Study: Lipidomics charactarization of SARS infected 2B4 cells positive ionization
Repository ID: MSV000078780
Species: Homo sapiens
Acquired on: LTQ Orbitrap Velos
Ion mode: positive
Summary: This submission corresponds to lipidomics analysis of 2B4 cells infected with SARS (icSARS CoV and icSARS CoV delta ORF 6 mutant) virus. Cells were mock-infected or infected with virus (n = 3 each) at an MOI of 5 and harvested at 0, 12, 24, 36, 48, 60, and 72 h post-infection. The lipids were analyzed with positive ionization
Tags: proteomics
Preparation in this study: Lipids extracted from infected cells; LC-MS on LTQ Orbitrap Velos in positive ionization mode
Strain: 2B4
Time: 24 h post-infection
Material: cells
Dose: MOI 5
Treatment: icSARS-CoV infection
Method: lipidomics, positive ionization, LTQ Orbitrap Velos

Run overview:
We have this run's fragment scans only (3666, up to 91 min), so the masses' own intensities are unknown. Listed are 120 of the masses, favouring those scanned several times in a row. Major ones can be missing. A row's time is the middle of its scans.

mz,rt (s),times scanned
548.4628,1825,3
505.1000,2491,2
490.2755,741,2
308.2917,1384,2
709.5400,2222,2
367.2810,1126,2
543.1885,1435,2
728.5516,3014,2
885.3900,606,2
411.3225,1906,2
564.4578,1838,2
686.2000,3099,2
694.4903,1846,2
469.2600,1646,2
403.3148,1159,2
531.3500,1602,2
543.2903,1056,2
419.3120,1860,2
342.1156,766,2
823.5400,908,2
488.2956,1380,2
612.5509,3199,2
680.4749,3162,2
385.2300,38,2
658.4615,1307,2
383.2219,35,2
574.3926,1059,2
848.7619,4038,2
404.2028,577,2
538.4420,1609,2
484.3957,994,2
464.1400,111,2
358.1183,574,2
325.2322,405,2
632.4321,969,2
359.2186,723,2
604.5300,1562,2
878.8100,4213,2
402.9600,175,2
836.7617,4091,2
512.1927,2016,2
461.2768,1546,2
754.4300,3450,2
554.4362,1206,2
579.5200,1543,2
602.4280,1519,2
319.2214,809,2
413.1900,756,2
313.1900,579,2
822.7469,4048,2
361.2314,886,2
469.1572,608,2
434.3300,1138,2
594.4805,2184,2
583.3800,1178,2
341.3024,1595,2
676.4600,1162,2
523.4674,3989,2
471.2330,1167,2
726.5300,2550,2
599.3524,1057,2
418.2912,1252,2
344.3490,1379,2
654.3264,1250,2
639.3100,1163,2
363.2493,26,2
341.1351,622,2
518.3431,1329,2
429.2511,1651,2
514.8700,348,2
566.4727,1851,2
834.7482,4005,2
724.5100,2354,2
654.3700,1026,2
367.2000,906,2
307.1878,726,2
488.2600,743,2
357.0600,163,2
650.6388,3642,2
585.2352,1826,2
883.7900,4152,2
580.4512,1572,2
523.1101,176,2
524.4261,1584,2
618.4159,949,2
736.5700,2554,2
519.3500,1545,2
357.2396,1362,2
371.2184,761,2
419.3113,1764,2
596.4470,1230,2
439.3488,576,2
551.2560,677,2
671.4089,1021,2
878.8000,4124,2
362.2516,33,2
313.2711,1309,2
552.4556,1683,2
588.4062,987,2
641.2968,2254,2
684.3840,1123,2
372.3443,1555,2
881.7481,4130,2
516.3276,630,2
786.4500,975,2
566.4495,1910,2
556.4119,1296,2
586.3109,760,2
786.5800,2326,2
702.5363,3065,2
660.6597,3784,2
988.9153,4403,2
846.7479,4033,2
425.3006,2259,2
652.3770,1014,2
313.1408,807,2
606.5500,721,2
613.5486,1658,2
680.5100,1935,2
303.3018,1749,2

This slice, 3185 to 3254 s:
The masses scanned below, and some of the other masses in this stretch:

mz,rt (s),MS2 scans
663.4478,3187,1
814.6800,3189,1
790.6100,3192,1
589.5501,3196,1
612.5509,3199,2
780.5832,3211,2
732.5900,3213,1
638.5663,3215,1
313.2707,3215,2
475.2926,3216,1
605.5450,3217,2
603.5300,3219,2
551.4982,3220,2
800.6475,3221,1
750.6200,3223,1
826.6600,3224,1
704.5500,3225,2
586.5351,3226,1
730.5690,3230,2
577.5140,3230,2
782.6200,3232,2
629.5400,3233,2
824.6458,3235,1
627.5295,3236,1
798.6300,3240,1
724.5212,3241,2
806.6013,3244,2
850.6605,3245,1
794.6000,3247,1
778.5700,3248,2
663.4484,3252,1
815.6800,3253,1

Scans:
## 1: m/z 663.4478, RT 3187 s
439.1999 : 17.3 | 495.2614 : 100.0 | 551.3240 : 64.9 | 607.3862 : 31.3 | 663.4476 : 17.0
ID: Neutral formula C42H63O4P ([M+H]+); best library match Tris(2,4-di-tert-butylphenyl)phosphate, SMILES CC(C)(C)c1ccc(OP(=O)(Oc2ccc(C(C)(C)C)cc2C(C)(C)C)Oc2ccc(C(C)(C)C)cc2C(C)(C)C)c(C(C)(C)C)c1.
Assigned peaks: 439.1999 C26H32O4P+ | 495.2614 C30H40O4P+ | 551.3240 C34H48O4P+ | 607.3862 C38H56O4P+ (C4H8 lost) | 663.4476 precursor

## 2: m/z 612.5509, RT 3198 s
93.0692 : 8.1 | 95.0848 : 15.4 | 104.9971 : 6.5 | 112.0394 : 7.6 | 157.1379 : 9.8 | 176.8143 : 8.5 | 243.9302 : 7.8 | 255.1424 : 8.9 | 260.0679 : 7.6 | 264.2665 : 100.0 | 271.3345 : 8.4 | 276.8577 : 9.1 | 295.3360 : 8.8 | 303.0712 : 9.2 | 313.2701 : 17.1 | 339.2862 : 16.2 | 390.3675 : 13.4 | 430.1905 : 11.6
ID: Ion formula C37H74NO5+; adduct and structure open. Class: Glycerolipids.
Assigned peaks: 93.0692 C7H9+ | 95.0848 C7H11+ | 264.2665 C18H34N+ | 313.2701 C19H37O3+ | 339.2862 C21H39O3+

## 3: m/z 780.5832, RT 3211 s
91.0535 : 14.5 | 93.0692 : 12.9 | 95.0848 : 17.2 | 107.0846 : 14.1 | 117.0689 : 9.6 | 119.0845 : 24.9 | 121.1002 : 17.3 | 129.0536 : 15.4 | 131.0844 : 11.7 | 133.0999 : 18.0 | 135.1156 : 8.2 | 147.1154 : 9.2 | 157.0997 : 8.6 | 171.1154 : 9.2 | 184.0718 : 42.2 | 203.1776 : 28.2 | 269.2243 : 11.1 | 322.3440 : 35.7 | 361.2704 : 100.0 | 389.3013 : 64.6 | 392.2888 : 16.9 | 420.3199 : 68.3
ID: Ion formula C45H83NO7P+; adduct and structure open. Class: Glycerophospholipids.
Assigned peaks: 91.0535 C7H7+ | 93.0692 C7H9+ | 95.0848 C7H11+ | 107.0846 C8H11+ | 117.0689 C9H9+ | 119.0845 C9H11+ | 121.1002 C9H13+ | 129.0536 C6H9O3+ | 131.0844 C10H11+ | 133.0999 C10H13+ | 135.1156 C10H15+ | 147.1154 C11H15+ | 157.0997 C12H13+ | 171.1154 C13H15+ | 184.0718 C5H15NO4P+ | 203.1776 C15H23+ | 269.2243 C20H29+ | 322.3440 C22H44N+ | 361.2704 C23H37O3+ | 389.3013 C25H41O3+ | 392.2888 C20H43NO4P+ | 420.3199 C22H47NO4P+

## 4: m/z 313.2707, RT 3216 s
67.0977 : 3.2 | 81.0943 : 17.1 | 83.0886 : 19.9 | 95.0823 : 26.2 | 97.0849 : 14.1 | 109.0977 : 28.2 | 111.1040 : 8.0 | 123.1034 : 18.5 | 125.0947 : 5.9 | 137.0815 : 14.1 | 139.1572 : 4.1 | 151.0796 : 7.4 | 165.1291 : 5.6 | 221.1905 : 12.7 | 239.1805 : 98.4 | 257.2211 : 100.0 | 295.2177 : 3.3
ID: Ion formula C19H37O3+; adduct and structure open. A better scan would help confirm this. Much of the strong signal is not assigned to this ion.

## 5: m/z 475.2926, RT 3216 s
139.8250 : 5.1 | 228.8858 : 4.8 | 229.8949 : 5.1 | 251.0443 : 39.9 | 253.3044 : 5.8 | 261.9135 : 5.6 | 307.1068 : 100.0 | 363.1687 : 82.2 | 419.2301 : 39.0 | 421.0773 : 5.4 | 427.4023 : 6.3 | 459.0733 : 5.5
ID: Likely formula C28H43O4P ([M+H]+, ion C28H44O4P+). Class: Organic phosphoric acids and derivatives.
Assigned peaks: 251.0443 C12H12O4P+ | 307.1068 C16H20O4P+ | 363.1687 C20H28O4P+ | 419.2301 C24H36O4P+ (C4H8 lost)
Structure candidates for C28H43O4P [M+H]+, most likely first: bis(2,4-ditert-butylphenyl) hydrogen phosphate, CC(C)(C)c1ccc(OP(=O)(O)Oc2ccc(C(C)(C)C)cc2C(C)(C)C)c(C(C)(C)C)c1: 0.35 | something else: 0.65

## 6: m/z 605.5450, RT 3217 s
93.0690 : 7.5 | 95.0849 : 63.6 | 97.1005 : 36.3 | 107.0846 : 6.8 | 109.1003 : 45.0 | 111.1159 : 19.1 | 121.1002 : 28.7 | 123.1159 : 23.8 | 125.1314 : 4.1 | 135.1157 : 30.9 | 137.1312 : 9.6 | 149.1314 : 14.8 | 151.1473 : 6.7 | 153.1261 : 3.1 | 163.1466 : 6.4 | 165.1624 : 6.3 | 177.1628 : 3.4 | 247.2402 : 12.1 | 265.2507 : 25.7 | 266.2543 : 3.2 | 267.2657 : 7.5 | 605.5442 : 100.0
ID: Likely formula C39H74O5 ([M+H-H2O]+, ion C39H73O4+). Class: Glycerolipids.
Assigned peaks: 93.0690 C7H9+ | 95.0849 C7H11+ | 97.1005 C7H13+ | 107.0846 C8H11+ | 109.1003 C8H13+ | 111.1159 C8H15+ | 121.1002 C9H13+ | 123.1159 C9H15+ | 125.1314 C9H17+ | 135.1157 C10H15+ | 137.1312 C10H17+ | 149.1314 C11H17+ | 151.1473 C11H19+ | 153.1261 C10H17O+ | 163.1466 C12H19+ | 165.1624 C12H21+ | 177.1628 C13H21+ | 247.2402 C18H31+ | 265.2507 C18H33O+ | 267.2657 C18H35O+ | 605.5442 precursor

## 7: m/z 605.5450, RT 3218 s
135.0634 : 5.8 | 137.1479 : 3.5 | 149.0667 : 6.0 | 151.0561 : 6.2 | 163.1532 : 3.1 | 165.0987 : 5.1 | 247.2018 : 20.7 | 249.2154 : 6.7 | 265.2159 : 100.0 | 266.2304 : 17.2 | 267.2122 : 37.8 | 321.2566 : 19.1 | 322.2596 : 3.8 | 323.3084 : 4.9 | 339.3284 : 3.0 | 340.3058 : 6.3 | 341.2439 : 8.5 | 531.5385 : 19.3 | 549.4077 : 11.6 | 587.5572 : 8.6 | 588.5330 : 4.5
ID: Ion formula C39H73O4+; adduct and structure open. A better scan would help confirm this.

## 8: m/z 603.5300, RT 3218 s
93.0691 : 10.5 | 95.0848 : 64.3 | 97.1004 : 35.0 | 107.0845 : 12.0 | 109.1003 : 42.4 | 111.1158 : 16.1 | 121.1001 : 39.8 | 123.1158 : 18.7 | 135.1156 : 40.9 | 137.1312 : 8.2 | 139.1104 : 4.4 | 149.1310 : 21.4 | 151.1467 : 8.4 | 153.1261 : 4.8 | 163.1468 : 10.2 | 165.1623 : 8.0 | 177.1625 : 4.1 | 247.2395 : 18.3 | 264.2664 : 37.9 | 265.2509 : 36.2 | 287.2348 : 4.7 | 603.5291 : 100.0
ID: Likely formula C39H72O5 ([M+H-H2O]+, ion C39H71O4+). Class: Glycerolipids.
Assigned peaks: 93.0691 C7H9+ | 95.0848 C7H11+ | 97.1004 C7H13+ | 107.0845 C8H11+ | 109.1003 C8H13+ | 111.1158 C8H15+ | 121.1001 C9H13+ | 123.1158 C9H15+ | 135.1156 C10H15+ | 137.1312 C10H17+ | 139.1104 C9H15O+ | 149.1310 C11H17+ | 151.1467 C11H19+ | 153.1261 C10H17O+ | 163.1468 C12H19+ | 165.1623 C12H21+ | 177.1625 C13H21+ | 247.2395 C18H31+ | 265.2509 C18H33O+ | 287.2348 C20H31O+ | 603.5291 precursor

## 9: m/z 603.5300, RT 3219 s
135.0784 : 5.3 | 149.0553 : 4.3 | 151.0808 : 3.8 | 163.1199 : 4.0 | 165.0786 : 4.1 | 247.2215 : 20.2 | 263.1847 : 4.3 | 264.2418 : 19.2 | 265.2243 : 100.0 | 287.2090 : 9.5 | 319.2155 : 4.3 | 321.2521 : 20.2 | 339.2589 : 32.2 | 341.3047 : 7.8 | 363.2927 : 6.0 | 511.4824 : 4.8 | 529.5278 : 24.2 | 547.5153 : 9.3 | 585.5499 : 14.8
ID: Ion formula probably C39H71O4+. A better scan would help confirm this.

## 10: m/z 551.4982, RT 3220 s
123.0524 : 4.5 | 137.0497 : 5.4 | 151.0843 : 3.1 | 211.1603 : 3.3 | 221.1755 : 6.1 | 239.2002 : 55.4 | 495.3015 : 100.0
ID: Ion formula C35H67O4+; adduct and structure open. A better scan would help confirm this.

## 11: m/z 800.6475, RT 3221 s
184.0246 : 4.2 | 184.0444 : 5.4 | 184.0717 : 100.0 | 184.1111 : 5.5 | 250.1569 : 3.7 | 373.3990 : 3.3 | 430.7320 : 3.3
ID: ether phosphatidylcholine; PC O-38:2; C46H90NO7P; [M+H]+.
Assigned peaks: 184.0717 C5H15NO4P+ | 184.1111 C13H14N+

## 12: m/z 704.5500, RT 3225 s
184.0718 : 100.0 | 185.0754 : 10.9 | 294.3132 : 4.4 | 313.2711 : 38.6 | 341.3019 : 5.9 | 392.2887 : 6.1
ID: Lipid: PC O-31:1 (C39H78NO7P, [M+H]+).
Assigned peaks: 184.0718 C5H15NO4P+ | 294.3132 C20H40N+ | 313.2711 C19H37O3+ | 341.3019 C21H41O3+ | 392.2887 C20H43NO4P+

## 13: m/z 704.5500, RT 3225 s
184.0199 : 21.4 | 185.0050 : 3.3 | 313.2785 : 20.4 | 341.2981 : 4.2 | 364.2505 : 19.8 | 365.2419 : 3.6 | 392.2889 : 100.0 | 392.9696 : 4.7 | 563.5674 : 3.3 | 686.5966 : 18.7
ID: [M+H]+ of PE O-34:1, C39H78NO7P. A better scan would help confirm this.
Assigned peaks: 392.2889 C20H43NO4P+

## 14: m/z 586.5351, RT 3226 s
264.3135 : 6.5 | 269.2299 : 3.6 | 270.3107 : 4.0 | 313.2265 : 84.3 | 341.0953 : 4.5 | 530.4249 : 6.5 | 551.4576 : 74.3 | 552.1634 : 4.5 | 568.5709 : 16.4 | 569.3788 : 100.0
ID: Ion formula probably C35H72NO5+. A better scan would help confirm this. Much of the strong signal is not assigned to this ion.

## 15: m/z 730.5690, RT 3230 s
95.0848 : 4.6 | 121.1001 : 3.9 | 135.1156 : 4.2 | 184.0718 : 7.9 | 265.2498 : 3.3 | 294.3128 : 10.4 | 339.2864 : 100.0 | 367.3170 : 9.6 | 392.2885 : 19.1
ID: Ion formula C41H81NO7P+; adduct and structure open. Class: Glycerophospholipids.
Assigned peaks: 95.0848 C7H11+ | 135.1156 C10H15+ | 184.0718 C5H15NO4P+ | 294.3128 C20H40N+ | 339.2864 C21H39O3+ | 367.3170 C23H43O3+ | 392.2885 C20H43NO4P+

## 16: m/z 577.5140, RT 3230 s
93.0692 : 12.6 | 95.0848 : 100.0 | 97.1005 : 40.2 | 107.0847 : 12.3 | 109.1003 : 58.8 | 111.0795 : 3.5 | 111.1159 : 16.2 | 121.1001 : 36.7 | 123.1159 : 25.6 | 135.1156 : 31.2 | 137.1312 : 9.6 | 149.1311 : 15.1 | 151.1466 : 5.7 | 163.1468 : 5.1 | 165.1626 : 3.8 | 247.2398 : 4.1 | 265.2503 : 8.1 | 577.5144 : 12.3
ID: Ion formula C37H69O4+; adduct and structure open. Class: Glycerolipids.
Assigned peaks: 93.0692 C7H9+ | 95.0848 C7H11+ | 97.1005 C7H13+ | 107.0847 C8H11+ | 109.1003 C8H13+ | 111.1159 C8H15+ | 121.1001 C9H13+ | 123.1159 C9H15+ | 135.1156 C10H15+ | 137.1312 C10H17+ | 149.1311 C11H17+ | 151.1466 C11H19+ | 163.1468 C12H19+ | 247.2398 C18H31+ | 265.2503 C18H33O+ | 577.5144 precursor

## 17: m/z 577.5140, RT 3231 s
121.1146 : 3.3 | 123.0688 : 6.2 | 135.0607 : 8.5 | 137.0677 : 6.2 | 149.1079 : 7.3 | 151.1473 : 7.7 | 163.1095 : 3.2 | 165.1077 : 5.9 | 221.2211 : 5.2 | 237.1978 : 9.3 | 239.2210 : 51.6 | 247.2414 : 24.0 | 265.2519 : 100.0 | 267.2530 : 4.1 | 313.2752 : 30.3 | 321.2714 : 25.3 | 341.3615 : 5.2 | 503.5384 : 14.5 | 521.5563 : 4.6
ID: Ion formula probably C37H69O4+.

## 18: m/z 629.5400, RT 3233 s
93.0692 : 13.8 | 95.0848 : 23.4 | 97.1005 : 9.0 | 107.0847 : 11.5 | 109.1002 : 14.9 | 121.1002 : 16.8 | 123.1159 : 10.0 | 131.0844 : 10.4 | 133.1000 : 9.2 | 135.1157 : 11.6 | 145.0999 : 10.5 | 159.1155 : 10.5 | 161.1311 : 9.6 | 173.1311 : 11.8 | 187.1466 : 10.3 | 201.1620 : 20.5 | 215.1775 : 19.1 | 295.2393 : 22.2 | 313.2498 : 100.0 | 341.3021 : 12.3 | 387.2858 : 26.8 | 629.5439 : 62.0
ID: Formula only (level 4): C36H72N2O6, [M+H]+.
Assigned peaks: 93.0692 C7H9+ | 95.0848 C7H11+ | 97.1005 C7H13+ | 107.0847 C8H11+ | 109.1002 C8H13+ | 121.1002 C9H13+ | 123.1159 C9H15+ | 131.0844 C10H11+ | 133.1000 C10H13+ | 135.1157 C10H15+ | 145.0999 C11H13+ | 159.1155 C12H15+ | 161.1311 C12H17+ | 173.1311 C13H17+ | 187.1466 C14H19+ | 201.1620 C15H21+ | 215.1775 C16H23+ | 295.2393 C22H31+ | 313.2498 C22H33O+ | 341.3021 C21H41O3+ | 629.5439 precursor

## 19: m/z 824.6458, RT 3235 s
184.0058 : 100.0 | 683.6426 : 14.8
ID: Ion formula probably C48H91NO7P+. A better scan would help confirm this.
Assigned peaks: 683.6426 C43H88O3P+

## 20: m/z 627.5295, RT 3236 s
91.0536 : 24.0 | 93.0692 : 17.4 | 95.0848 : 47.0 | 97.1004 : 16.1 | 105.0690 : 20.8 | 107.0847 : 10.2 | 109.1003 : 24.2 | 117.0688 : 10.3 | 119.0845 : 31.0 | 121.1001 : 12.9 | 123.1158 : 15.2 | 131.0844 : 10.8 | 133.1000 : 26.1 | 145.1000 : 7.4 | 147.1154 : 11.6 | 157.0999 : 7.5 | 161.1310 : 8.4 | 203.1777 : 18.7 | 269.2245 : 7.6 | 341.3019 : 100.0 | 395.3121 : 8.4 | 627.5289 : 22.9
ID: Likely formula C41H72O5 ([M+H-H2O]+, ion C41H71O4+). Class: Glycerolipids.
Assigned peaks: 91.0536 C7H7+ | 93.0692 C7H9+ | 95.0848 C7H11+ | 97.1004 C7H13+ | 105.0690 C8H9+ | 107.0847 C8H11+ | 109.1003 C8H13+ | 117.0688 C9H9+ | 119.0845 C9H11+ | 121.1001 C9H13+ | 123.1158 C9H15+ | 131.0844 C10H11+ | 133.1000 C10H13+ | 145.1000 C11H13+ | 147.1154 C11H15+ | 157.0999 C12H13+ | 161.1310 C12H17+ | 203.1777 C15H23+ | 269.2245 C20H29+ | 341.3019 C21H41O3+ | 395.3121 C24H43O4+ | 627.5289 precursor

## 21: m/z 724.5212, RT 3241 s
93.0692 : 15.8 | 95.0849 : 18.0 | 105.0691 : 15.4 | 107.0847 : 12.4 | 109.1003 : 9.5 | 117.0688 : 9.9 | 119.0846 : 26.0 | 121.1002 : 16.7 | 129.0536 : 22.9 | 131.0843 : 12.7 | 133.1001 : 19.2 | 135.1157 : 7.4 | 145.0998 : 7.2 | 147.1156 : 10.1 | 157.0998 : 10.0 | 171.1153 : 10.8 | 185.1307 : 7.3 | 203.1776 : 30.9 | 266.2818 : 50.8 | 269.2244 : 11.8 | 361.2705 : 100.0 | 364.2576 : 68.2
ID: Ion formula C41H75NO7P+; adduct and structure open. Class: Glycerophospholipids.
Assigned peaks: 93.0692 C7H9+ | 95.0849 C7H11+ | 105.0691 C8H9+ | 107.0847 C8H11+ | 109.1003 C8H13+ | 117.0688 C9H9+ | 119.0846 C9H11+ | 121.1002 C9H13+ | 129.0536 C6H9O3+ | 131.0843 C10H11+ | 133.1001 C10H13+ | 135.1157 C10H15+ | 145.0998 C11H13+ | 147.1156 C11H15+ | 157.0998 C12H13+ | 171.1153 C13H15+ | 185.1307 C14H17+ | 203.1776 C15H23+ | 266.2818 C18H36N+ | 269.2244 C20H29+ | 361.2705 C23H37O3+ | 364.2576 C18H39NO4P+

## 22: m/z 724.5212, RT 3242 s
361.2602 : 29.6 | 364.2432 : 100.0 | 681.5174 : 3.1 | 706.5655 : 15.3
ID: Ion formula probably C41H75NO7P+. A better scan would help confirm this.

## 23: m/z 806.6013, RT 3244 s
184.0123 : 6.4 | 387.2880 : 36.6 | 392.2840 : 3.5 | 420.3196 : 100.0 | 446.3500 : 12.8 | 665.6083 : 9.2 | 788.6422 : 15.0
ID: Ion formula probably C47H85NO7P+. Class: Glycerophospholipids. A better scan would help confirm this.
Assigned peaks: 387.2880 C25H39O3+ | 420.3196 C22H47NO4P+

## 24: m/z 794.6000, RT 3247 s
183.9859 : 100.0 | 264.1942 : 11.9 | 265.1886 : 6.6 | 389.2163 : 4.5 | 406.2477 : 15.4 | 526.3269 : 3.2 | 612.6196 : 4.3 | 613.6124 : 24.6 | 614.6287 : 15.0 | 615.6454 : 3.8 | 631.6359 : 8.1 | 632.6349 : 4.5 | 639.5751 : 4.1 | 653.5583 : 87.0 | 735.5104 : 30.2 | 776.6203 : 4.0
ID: Ion formula probably C46H85NO7P+.
Assigned peaks: 264.1942 C16H26NO2+ | 613.6124 C42H79NO+• | 631.6359 C43H83O2+ | 653.5583 C40H78O4P+

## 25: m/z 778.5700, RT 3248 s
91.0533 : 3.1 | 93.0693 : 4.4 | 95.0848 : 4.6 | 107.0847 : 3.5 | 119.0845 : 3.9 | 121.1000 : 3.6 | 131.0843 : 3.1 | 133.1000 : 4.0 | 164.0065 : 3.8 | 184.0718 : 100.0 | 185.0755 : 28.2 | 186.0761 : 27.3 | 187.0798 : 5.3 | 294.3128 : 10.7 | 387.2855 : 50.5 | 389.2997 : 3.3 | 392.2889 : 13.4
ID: Ion formula C45H81NO7P+; adduct and structure open. Class: Glycerophospholipids.
Assigned peaks: 93.0693 C7H9+ | 95.0848 C7H11+ | 184.0718 C5H15NO4P+ | 294.3128 C20H40N+ | 387.2855 C25H39O3+ | 392.2889 C20H43NO4P+

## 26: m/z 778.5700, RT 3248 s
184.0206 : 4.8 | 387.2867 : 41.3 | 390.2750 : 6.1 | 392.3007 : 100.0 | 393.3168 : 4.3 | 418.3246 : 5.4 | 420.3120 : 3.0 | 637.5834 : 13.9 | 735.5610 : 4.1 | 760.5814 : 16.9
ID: Ion formula probably C45H81NO7P+.
Assigned peaks: 387.2867 C25H39O3+ | 735.5610 C44H80O6P+ (HNCO lost)

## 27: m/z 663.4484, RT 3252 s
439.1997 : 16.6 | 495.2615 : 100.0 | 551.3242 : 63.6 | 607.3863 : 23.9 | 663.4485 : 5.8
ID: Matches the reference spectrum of Tris(2,4-di-tert-butylphenyl)phosphate. Formula C42H63O4P, ion [M+H]+, structure CC(C)(C)c1ccc(OP(=O)(Oc2ccc(C(C)(C)C)cc2C(C)(C)C)Oc2ccc(C(C)(C)C)cc2C(C)(C)C)c(C(C)(C)C)c1. Compound class: Organic acids and derivatives / Organic phosphoric acids and derivatives.
Assigned peaks: 439.1997 C26H32O4P+ | 495.2615 C30H40O4P+ | 551.3242 C34H48O4P+ | 607.3863 C38H56O4P+ (C4H8 lost) | 663.4485 precursor

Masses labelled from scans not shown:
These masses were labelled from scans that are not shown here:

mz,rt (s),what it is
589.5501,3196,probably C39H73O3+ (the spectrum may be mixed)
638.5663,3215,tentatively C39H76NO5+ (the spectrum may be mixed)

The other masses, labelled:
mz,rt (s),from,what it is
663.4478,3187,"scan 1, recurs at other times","putatively Tris(2,4-di-tert-butylphenyl)phosphate, C42H63O4P [M+H]+, usually a lab contaminant (perhaps background, or a peak's tail)"
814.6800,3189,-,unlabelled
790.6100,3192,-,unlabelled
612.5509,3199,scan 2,C37H74NO5+
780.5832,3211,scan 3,C45H83NO7P+
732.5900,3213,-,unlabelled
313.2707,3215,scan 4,probably C19H37O3+ (the spectrum may be mixed)
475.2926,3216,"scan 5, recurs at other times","probably C28H43O4P [M+H]+ (perhaps background, or a peak's tail)"
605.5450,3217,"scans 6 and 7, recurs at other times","probably C39H74O5 [M+H-H2O]+ (perhaps background, or a peak's tail)"
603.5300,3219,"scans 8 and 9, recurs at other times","probably C39H72O5 [M+H-H2O]+ (perhaps background, or a peak's tail)"
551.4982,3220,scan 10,probably C35H67O4+
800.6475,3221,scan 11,"PC O-38:2, C46H90NO7P [M+H]+"
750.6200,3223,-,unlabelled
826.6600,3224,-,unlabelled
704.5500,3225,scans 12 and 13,"PC O-31:1, C39H78NO7P [M+H]+"
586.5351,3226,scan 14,tentatively C35H72NO5+ (the spectrum may be mixed)
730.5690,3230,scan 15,C41H81NO7P+
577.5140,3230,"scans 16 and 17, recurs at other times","C37H69O4+ (perhaps background, or a peak's tail)"
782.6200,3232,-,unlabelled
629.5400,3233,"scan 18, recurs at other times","probably C36H72N2O6 [M+H]+ (perhaps background, or a peak's tail)"
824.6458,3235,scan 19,tentatively C48H91NO7P+
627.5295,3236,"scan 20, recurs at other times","probably C41H72O5 [M+H-H2O]+ (perhaps background, or a peak's tail)"
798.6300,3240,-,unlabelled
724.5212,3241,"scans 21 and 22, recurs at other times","C41H75NO7P+ (perhaps background, or a peak's tail)"
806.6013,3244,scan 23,tentatively C47H85NO7P+
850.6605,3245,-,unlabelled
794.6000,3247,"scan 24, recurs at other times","tentatively C46H85NO7P+ (perhaps background, or a peak's tail)"
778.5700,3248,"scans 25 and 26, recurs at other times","C45H81NO7P+ (perhaps background, or a peak's tail)"
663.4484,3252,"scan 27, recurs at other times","putatively Tris(2,4-di-tert-butylphenyl)phosphate, C42H63O4P [M+H]+, usually a lab contaminant (perhaps background, or a peak's tail)"
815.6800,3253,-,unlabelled